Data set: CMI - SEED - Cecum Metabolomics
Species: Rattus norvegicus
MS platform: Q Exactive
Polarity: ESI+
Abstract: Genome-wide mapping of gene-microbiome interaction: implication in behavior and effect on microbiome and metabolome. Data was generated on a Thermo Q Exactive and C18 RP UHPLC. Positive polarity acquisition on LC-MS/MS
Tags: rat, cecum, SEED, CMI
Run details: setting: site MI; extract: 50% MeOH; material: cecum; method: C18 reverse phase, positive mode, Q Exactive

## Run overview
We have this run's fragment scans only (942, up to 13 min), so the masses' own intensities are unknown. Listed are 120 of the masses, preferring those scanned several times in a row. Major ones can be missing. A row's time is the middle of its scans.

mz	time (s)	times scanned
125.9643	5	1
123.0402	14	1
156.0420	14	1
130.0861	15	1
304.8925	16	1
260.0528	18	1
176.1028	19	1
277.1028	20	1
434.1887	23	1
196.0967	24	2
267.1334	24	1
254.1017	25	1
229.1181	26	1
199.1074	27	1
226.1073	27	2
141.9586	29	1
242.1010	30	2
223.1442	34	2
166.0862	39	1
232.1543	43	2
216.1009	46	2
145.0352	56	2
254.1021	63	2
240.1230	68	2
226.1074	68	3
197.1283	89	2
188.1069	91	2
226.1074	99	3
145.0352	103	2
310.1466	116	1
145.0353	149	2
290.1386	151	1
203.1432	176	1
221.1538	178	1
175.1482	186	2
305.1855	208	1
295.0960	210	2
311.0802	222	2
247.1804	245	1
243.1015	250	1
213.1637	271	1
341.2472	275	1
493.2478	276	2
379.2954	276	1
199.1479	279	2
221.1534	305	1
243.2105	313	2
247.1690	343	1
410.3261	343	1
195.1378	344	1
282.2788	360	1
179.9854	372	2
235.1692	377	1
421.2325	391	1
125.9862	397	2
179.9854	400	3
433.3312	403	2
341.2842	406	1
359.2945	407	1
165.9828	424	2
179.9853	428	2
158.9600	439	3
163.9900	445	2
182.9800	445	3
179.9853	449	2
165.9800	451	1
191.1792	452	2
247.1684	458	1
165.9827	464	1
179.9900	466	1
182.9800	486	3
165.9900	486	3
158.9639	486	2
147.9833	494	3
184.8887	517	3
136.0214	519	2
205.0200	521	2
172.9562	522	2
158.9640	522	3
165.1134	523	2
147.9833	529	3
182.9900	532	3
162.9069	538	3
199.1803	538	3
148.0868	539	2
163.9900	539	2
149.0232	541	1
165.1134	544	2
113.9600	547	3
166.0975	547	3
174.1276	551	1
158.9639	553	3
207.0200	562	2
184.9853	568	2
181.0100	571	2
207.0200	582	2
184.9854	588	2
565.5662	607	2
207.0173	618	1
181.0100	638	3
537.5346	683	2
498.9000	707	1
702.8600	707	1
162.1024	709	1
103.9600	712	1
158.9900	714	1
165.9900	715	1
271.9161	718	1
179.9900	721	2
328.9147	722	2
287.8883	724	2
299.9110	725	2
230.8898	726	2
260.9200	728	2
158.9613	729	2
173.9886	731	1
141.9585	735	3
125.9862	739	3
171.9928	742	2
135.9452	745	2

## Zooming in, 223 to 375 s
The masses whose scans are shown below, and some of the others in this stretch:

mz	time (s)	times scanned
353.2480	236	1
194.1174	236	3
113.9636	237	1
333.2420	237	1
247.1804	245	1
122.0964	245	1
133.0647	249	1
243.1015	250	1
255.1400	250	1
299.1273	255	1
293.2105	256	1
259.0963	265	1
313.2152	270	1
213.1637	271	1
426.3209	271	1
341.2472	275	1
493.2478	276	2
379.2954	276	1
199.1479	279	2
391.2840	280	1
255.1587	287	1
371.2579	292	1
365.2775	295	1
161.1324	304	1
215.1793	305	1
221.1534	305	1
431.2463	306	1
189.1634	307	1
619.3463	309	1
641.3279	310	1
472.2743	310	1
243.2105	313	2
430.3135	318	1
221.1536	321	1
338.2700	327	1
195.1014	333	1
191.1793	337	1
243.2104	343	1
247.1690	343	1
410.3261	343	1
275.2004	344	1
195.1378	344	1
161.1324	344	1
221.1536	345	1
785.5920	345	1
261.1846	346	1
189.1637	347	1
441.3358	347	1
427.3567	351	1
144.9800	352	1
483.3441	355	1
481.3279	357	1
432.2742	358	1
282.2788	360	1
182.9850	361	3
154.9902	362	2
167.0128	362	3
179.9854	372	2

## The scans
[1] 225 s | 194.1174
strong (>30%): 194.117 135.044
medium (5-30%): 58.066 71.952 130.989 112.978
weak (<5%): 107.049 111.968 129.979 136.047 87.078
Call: C11H16NO2+; most likely C11H16NO2 as [M]+. No structure assigned.
Candidates for C11H16NO2 [M]+, with the chance of each: (4-carboxyphenyl)methyl-trimethylazanium, C[N+](C)(C)Cc1ccc(C(=O)O)cc1 (48%) | (3-carboxyphenyl)methyl-trimethylazanium, C[N+](C)(C)Cc1cccc(C(=O)O)c1 (3%) | other (49%)
Peak assignments: 194.117 precursor | 135.044 C8H7O2+ loss of C3H9N | 107.049 C7H7O+ loss of C4H9NO | 58.066 C3H8N+ loss of C8H8O2

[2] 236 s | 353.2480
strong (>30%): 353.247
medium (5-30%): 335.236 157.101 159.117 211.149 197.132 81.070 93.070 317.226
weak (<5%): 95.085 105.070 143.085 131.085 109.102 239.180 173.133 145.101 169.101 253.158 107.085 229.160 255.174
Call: Ion formula probably C24H33O2+.
Peak assignments: 353.247 precursor | 335.236 C24H31O+ loss of H2O | 317.226 C24H29+ loss of 2 H2O | 255.174 C18H23O+ loss of C6H10O | 253.158 C18H21O+ loss of C6H12O | 239.180 C18H23+ loss of C6H10O2 | 211.149 C16H19+ loss of C8H14O2 | 197.132 C15H17+ loss of C9H16O2 | 173.133 C13H17+ loss of C11H16O2 | 169.101 C13H13+ loss of C11H20O2 | 159.117 C12H15+ loss of C12H18O2 | 157.101 C12H13+ loss of C12H20O2 | 145.101 C11H13+ | 143.085 C11H11+ | 131.085 C10H11+ | 109.102 C8H13+ | 107.085 C8H11+ | 105.070 C8H9+ | 95.085 C7H11+ | 93.070 C7H9+ | 81.070 C6H9+

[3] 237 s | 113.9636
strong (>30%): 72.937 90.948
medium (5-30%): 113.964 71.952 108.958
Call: Probably not a sample metabolite as such: iron adduct ion, FeC2H4NO+.

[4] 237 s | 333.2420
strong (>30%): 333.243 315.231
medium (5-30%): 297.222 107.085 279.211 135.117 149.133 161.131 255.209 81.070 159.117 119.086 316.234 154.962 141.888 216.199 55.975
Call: C21H33O3+; most likely C21H32O3 as [M+H]+. No structure assigned.
Candidates for C21H32O3 [M+H]+, with the chance of each: 21-Hydroxypregnenolone, CC12CCC(O)CC1=CCC1C2CCC2(C)C(C(=O)CO)CCC12 (22%) | oxymetholone, CC12CC(=CO)C(=O)CC1CCC1C2CCC2(C)C1CCC2(C)O (18%) | CC(=O)C1CCC2C3CC4OC45CC(O)CCC5(C)C3CCC12C (14%) | other (46%)
Peak assignments: 333.243 precursor | 315.231 C21H31O2+ loss of H2O | 279.211 C21H27+ loss of 3 H2O | 159.117 C12H15+ loss of C9H18O3 | 149.133 C11H17+ loss of C10H16O3 | 135.117 C10H15+ loss of C11H18O3 | 119.086 C9H11+ | 107.085 C8H11+ | 81.070 C6H9+

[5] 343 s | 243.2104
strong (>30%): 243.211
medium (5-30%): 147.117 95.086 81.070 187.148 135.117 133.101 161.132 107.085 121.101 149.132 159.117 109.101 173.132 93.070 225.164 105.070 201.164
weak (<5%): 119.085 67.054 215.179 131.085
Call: Composition C18H27+; not identified further.
Peak assignments: 243.211 precursor | 215.179 C16H23+ loss of C2H4 | 201.164 C15H21+ loss of C3H6 | 187.148 C14H19+ loss of C4H8 | 173.132 C13H17+ loss of C5H10 | 161.132 C12H17+ loss of C6H10 | 159.117 C12H15+ loss of C6H12 | 149.132 C11H17+ loss of C7H10 | 147.117 C11H15+ loss of C7H12 | 135.117 C10H15+ loss of C8H12 | 133.101 C10H13+ loss of C8H14 | 131.085 C10H11+ loss of C8H16 | 121.101 C9H13+ loss of C9H14 | 119.085 C9H11+ loss of C9H16 | 109.101 C8H13+ loss of C10H14 | 107.085 C8H11+ loss of C10H16 | 105.070 C8H9+ loss of C10H18 | 95.086 C7H11+ loss of C11H16 | 93.070 C7H9+ loss of C11H18 | 81.070 C6H9+ loss of C12H18 | 67.054 C5H7+ loss of C13H20

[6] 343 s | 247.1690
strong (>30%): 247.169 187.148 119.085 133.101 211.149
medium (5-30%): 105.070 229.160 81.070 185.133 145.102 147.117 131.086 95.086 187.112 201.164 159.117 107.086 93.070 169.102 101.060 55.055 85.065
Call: Composition C16H23O2+; not identified further.
Peak assignments: 247.169 precursor | 211.149 C16H19+ loss of 2 H2O | 201.164 C15H21+ loss of CH2O2 | 187.148 C14H19+ loss of C2H4O2 | 187.112 C13H15O+ loss of C3H8O | 185.133 C14H17+ loss of C2H6O2 | 169.102 C13H13+ | 159.117 C12H15+ loss of C4H8O2 | 147.117 C11H15+ loss of C5H8O2 | 145.102 C11H13+ loss of C5H10O2 | 133.101 C10H13+ loss of C6H10O2 | 131.086 C10H11+ loss of C6H12O2 | 119.085 C9H11+ loss of C7H12O2 | 107.086 C8H11+ loss of C8H12O2 | 105.070 C8H9+ loss of C8H14O2 | 101.060 C5H9O2+ loss of C11H14 | 95.086 C7H11+ loss of C9H12O2 | 93.070 C7H9+ loss of C9H14O2 | 85.065 C5H9O+ loss of C11H14O | 81.070 C6H9+ loss of C10H14O2 | 55.055 C4H7+ loss of C12H16O2

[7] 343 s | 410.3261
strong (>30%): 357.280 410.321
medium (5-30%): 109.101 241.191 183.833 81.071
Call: Composition C24H44NO4+; not identified further. Likely class: Steroids and steroid derivatives.
Candidates for C24H40O4 [M+NH4]+, with the chance of each: Hyodeoxycholic acid, CC(CCC(=O)O)C1CCC2C3CC(O)C4CC(O)CCC4(C)C3CCC12C (27%) | CC1CCC2(C)C(C1)CC(O)C1C3CCC(C(C)CCC(=O)O)C3C(O)CC12 (3%) | CC1CC2C(C(O)CC3CC(O)CCC32C)C2CCC(CCCC(=O)O)C12C (3%) | other (67%)
Peak assignments: 357.280 C24H37O2+ loss of 2 H2O + NH3 | 109.101 C8H13+ | 81.071 C6H9+

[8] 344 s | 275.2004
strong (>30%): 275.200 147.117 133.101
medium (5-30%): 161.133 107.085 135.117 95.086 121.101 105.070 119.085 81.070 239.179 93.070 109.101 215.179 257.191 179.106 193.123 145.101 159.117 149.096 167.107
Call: Composition C18H27O2+; not identified further.
Peak assignments: 275.200 precursor | 257.191 C18H25O+ loss of H2O | 239.179 C18H23+ loss of 2 H2O | 215.179 C16H23+ loss of C2H4O2 | 193.123 C12H17O2+ loss of C6H10 | 179.106 C11H15O2+ loss of C7H12 | 167.107 C10H15O2+ loss of C8H12 | 161.133 C12H17+ loss of C6H10O2 | 159.117 C12H15+ loss of C6H12O2 | 149.096 C10H13O+ loss of C8H14O | 147.117 C11H15+ loss of C7H12O2 | 145.101 C11H13+ loss of C7H14O2 | 135.117 C10H15+ loss of C8H12O2 | 133.101 C10H13+ loss of C8H14O2 | 121.101 C9H13+ loss of C9H14O2 | 119.085 C9H11+ loss of C9H16O2 | 109.101 C8H13+ loss of C10H14O2 | 107.085 C8H11+ loss of C10H16O2 | 105.070 C8H9+ loss of C10H18O2 | 95.086 C7H11+ loss of C11H16O2 | 93.070 C7H9+ loss of C11H18O2 | 81.070 C6H9+ loss of C12H18O2

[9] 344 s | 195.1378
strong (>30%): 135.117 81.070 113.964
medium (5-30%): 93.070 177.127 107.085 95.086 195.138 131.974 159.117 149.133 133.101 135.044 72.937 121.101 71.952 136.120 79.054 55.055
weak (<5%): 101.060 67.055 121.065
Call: C12H19O2+; most likely C12H18O2 as [M+H]+. No structure assigned. Likely class: Lactones.
Peak assignments: 195.138 precursor | 177.127 C12H17O+ loss of H2O | 159.117 C12H15+ loss of 2 H2O | 149.133 C11H17+ loss of CH2O2 | 135.117 C10H15+ loss of C2H4O2 | 133.101 C10H13+ loss of C2H6O2 | 121.101 C9H13+ loss of C3H6O2 | 121.065 C8H9O+ loss of C4H10O | 107.085 C8H11+ loss of C4H8O2 | 101.060 C5H9O2+ loss of C7H10 | 95.086 C7H11+ loss of C5H8O2 | 93.070 C7H9+ loss of C5H10O2 | 81.070 C6H9+ loss of C6H10O2 | 79.054 C6H7+ loss of C6H12O2 | 67.055 C5H7+ loss of C7H12O2 | 55.055 C4H7+ loss of C8H12O2

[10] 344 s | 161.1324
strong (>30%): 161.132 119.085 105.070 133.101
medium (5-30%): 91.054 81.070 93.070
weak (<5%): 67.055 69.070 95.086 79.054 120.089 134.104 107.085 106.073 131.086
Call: Composition C12H17+; not identified further.
Peak assignments: 161.132 precursor | 133.101 C10H13+ loss of C2H4 | 119.085 C9H11+ loss of C3H6 | 105.070 C8H9+ loss of C4H8 | 95.086 C7H11+ loss of C5H6 | 93.070 C7H9+ loss of C5H8 | 91.054 C7H7+ loss of C5H10 | 81.070 C6H9+ loss of C6H8 | 79.054 C6H7+ loss of C6H10 | 69.070 C5H9+ loss of C7H8 | 67.055 C5H7+ loss of C7H10

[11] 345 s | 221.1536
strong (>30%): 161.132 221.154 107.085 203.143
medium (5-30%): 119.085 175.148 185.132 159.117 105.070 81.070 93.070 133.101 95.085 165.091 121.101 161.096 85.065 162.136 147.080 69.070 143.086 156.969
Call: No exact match. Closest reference: Walleminone, C=C1CC(O)C(O)C(C)C(=O)CC2C1CC2(C)C ([M+H-H2O]+ 235.1693), shifted by -14.0157 (-CH2). That gives C14H21O2+. Treat the relationship as a lead only.
Peak assignments: 221.154 precursor | 203.143 C14H19O+ loss of H2O | 185.132 C14H17+ loss of 2 H2O | 175.148 C13H19+ loss of CH2O2 | 165.091 C10H13O2+ loss of C4H8 | 161.132 C12H17+ loss of C2H4O2 | 161.096 C11H13O+ loss of C3H8O | 159.117 C12H15+ loss of C2H6O2 | 147.080 C10H11O+ loss of C4H10O | 143.086 C11H11+ | 133.101 C10H13+ loss of C4H8O2 | 121.101 C9H13+ loss of C5H8O2 | 119.085 C9H11+ loss of C5H10O2 | 107.085 C8H11+ loss of C6H10O2 | 105.070 C8H9+ loss of C6H12O2 | 95.085 C7H11+ loss of C7H10O2 | 93.070 C7H9+ loss of C7H12O2 | 81.070 C6H9+ loss of C8H12O2 | 69.070 C5H9+ loss of C9H12O2

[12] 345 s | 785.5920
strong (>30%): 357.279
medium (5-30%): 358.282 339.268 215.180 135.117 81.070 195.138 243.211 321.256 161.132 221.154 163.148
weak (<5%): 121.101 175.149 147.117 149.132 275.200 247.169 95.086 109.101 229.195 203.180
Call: Composition C48H81O8+; not identified further. Likely class: Steroids and steroid derivatives.
Peak assignments: 357.279 C24H37O2+ | 339.268 C24H35O+ | 275.200 C18H27O2+ | 247.169 C16H23O2+ | 243.211 C18H27+ | 221.154 C14H21O2+ | 215.180 C16H23+ | 195.138 C12H19O2+ | 175.149 C13H19+ | 163.148 C12H19+ | 161.132 C12H17+ | 149.132 C11H17+ | 147.117 C11H15+ | 135.117 C10H15+ | 121.101 C9H13+ | 81.070 C6H9+

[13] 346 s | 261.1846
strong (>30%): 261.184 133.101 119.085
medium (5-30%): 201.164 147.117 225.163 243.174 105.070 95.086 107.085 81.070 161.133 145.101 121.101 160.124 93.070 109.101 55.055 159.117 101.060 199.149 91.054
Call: Composition C17H25O2+; not identified further.
Peak assignments: 261.184 precursor | 243.174 C17H23O+ loss of H2O | 225.163 C17H21+ loss of 2 H2O | 201.164 C15H21+ loss of C2H4O2 | 199.149 C15H19+ loss of C2H6O2 | 161.133 C12H17+ loss of C5H8O2 | 160.124 C12H16+• | 159.117 C12H15+ loss of C5H10O2 | 147.117 C11H15+ loss of C6H10O2 | 145.101 C11H13+ loss of C6H12O2 | 133.101 C10H13+ loss of C7H12O2 | 121.101 C9H13+ loss of C8H12O2 | 119.085 C9H11+ loss of C8H14O2 | 109.101 C8H13+ loss of C9H12O2 | 107.085 C8H11+ loss of C9H14O2 | 105.070 C8H9+ loss of C9H16O2 | 101.060 C5H9O2+ loss of C12H16 | 95.086 C7H11+ loss of C10H14O2 | 93.070 C7H9+ loss of C10H16O2 | 91.054 C7H7+ loss of C10H18O2 | 81.070 C6H9+ loss of C11H16O2 | 55.055 C4H7+

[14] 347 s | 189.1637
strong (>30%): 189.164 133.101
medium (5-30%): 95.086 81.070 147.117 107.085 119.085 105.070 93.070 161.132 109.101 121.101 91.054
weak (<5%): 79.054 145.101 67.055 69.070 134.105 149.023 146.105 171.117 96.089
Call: Composition C14H21+; not identified further.
Peak assignments: 189.164 precursor | 161.132 C12H17+ loss of C2H4 | 147.117 C11H15+ loss of C3H6 | 145.101 C11H13+ loss of C3H8 | 133.101 C10H13+ loss of C4H8 | 121.101 C9H13+ loss of C5H8 | 119.085 C9H11+ loss of C5H10 | 109.101 C8H13+ loss of C6H8 | 107.085 C8H11+ loss of C6H10 | 105.070 C8H9+ loss of C6H12 | 95.086 C7H11+ loss of C7H10 | 93.070 C7H9+ loss of C7H12 | 91.054 C7H7+ loss of C7H14 | 81.070 C6H9+ loss of C8H12 | 79.054 C6H7+ loss of C8H14 | 69.070 C5H9+ loss of C9H12 | 67.055 C5H7+ loss of C9H14

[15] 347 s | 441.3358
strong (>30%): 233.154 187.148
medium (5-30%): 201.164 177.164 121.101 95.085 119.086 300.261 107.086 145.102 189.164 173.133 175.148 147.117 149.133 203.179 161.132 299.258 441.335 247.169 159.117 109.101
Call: Composition C29H45O3+; not identified further. Likely class: Prenol lipids.
Peak assignments: 441.335 precursor | 299.258 C18H35O3+ loss of C11H10 | 247.169 C16H23O2+ loss of C13H22O | 233.154 C15H21O2+ | 203.179 C15H23+ | 201.164 C15H21+ | 189.164 C14H21+ | 187.148 C14H19+ | 177.164 C13H21+ | 175.148 C13H19+ | 173.133 C13H17+ | 161.132 C12H17+ | 159.117 C12H15+ | 149.133 C11H17+ | 147.117 C11H15+ | 145.102 C11H13+ | 121.101 C9H13+ | 119.086 C9H11+ | 109.101 C8H13+ | 107.086 C8H11+ | 95.085 C7H11+

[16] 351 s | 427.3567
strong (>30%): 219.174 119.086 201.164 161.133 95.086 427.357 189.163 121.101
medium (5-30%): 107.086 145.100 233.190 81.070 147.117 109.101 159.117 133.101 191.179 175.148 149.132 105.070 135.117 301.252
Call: Composition C29H47O2+; not identified further. Likely class: Prenol lipids.
Peak assignments: 427.357 precursor | 301.252 C21H33O+ loss of C8H14O | 233.190 C16H25O+ loss of C13H22O | 219.174 C15H23O+ | 201.164 C15H21+ | 191.179 C14H23+ | 189.163 C14H21+ | 175.148 C13H19+ | 161.133 C12H17+ | 159.117 C12H15+ | 149.132 C11H17+ | 147.117 C11H15+ | 145.100 C11H13+ | 135.117 C10H15+ | 133.101 C10H13+ | 121.101 C9H13+ | 119.086 C9H11+ | 109.101 C8H13+ | 107.086 C8H11+ | 105.070 C8H9+ | 95.086 C7H11+ | 81.070 C6H9+

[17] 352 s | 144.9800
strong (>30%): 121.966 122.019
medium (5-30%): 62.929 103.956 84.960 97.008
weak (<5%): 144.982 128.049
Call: Reads as inorganic or metal-containing ion.

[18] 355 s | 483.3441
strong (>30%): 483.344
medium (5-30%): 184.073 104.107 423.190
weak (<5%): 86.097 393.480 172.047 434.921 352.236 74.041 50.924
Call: Small ions: 104.107 C5H14NO+, 86.097 C5H12N+. Commonly read as 104.107 (choline), though other structures fit. Formula: undetermined. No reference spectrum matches.

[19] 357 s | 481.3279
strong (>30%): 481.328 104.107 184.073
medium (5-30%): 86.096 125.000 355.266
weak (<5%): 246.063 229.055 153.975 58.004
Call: Small ions: 104.107 C5H14NO+, 86.096 C5H12N+. Commonly read as 104.107 (choline), though other structures fit. Formula: undetermined. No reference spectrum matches.

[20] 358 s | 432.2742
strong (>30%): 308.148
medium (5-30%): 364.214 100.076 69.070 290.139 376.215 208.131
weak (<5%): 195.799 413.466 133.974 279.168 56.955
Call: Ion formula probably C25H38NO5+.
Peak assignments: 308.148 C16H22NO5+ loss of C9H16 | 290.139 C16H20NO4+ loss of C9H18O | 100.076 C5H10NO+ | 69.070 C5H9+

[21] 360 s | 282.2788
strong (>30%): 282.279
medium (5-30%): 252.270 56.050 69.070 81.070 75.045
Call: Composition C18H36NO+; not identified further.
Peak assignments: 282.279 precursor | 81.070 C6H9+ | 69.070 C5H9+ | 56.050 C3H6N+

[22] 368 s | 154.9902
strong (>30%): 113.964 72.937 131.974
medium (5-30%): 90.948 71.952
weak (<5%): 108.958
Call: Reads as inorganic or metal-containing ion.

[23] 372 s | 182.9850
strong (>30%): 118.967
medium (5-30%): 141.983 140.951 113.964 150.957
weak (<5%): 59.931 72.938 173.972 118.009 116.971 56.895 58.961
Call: Reads as inorganic or metal-containing ion.

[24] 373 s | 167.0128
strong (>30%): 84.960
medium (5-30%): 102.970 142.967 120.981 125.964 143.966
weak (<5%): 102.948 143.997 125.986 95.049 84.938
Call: Reads as inorganic or metal-containing ion.

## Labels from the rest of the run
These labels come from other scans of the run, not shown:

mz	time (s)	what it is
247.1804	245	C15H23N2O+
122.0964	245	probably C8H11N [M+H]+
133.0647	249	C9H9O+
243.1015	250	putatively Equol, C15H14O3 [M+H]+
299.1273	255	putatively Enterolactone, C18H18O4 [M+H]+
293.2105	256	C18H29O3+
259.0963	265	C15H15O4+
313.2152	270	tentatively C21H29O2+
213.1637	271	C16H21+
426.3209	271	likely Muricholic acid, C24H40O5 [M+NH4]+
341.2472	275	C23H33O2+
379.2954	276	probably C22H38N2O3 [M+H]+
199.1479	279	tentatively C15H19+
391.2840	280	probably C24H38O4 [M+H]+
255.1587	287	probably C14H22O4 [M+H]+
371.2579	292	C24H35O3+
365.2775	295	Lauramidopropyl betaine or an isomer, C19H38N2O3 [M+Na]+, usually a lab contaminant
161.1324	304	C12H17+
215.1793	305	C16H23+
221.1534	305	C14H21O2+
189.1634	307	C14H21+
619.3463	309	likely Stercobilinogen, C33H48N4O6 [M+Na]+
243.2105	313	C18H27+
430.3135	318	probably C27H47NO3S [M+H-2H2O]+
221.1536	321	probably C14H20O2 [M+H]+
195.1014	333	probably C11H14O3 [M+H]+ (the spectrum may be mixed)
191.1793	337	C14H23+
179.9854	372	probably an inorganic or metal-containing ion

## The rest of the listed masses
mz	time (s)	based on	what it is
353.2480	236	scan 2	tentatively C24H33O2+
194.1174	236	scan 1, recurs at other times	probably C11H16NO2 [M]+ (perhaps background, or a peak's tail)
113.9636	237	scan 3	probably an iron adduct ion
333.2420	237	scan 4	probably C21H32O3 [M+H]+
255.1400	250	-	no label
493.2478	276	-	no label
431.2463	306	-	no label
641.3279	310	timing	probably [M+2Na-H]+ of the molecule that gives 619.3463 (likely Stercobilinogen)
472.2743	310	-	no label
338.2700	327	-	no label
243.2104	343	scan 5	C18H27+
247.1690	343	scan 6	C16H23O2+
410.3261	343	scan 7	C24H44NO4+
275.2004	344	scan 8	C18H27O2+
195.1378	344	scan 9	probably C12H18O2 [M+H]+
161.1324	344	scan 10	C12H17+
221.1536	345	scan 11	C14H21O2+
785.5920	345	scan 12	C48H81O8+
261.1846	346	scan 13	C17H25O2+
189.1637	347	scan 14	C14H21+
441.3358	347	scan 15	C29H45O3+
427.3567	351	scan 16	C29H47O2+
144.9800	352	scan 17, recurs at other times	probably an inorganic or metal-containing ion (perhaps background, or a peak's tail)
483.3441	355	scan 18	no label
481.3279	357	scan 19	no label
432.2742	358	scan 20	tentatively C25H38NO5+
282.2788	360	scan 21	C18H36NO+
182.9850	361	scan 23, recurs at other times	probably an inorganic or metal-containing ion (perhaps background, or a peak's tail)
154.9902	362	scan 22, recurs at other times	probably an inorganic or metal-containing ion (perhaps background, or a peak's tail)
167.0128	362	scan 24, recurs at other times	probably an inorganic or metal-containing ion (perhaps background, or a peak's tail)

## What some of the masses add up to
- At 309 s, 2 masses probably come from one molecule, likely Stercobilinogen (C33H48N4O6): 619.3463 [M+Na]+ and 641.3279 [M+2Na-H]+.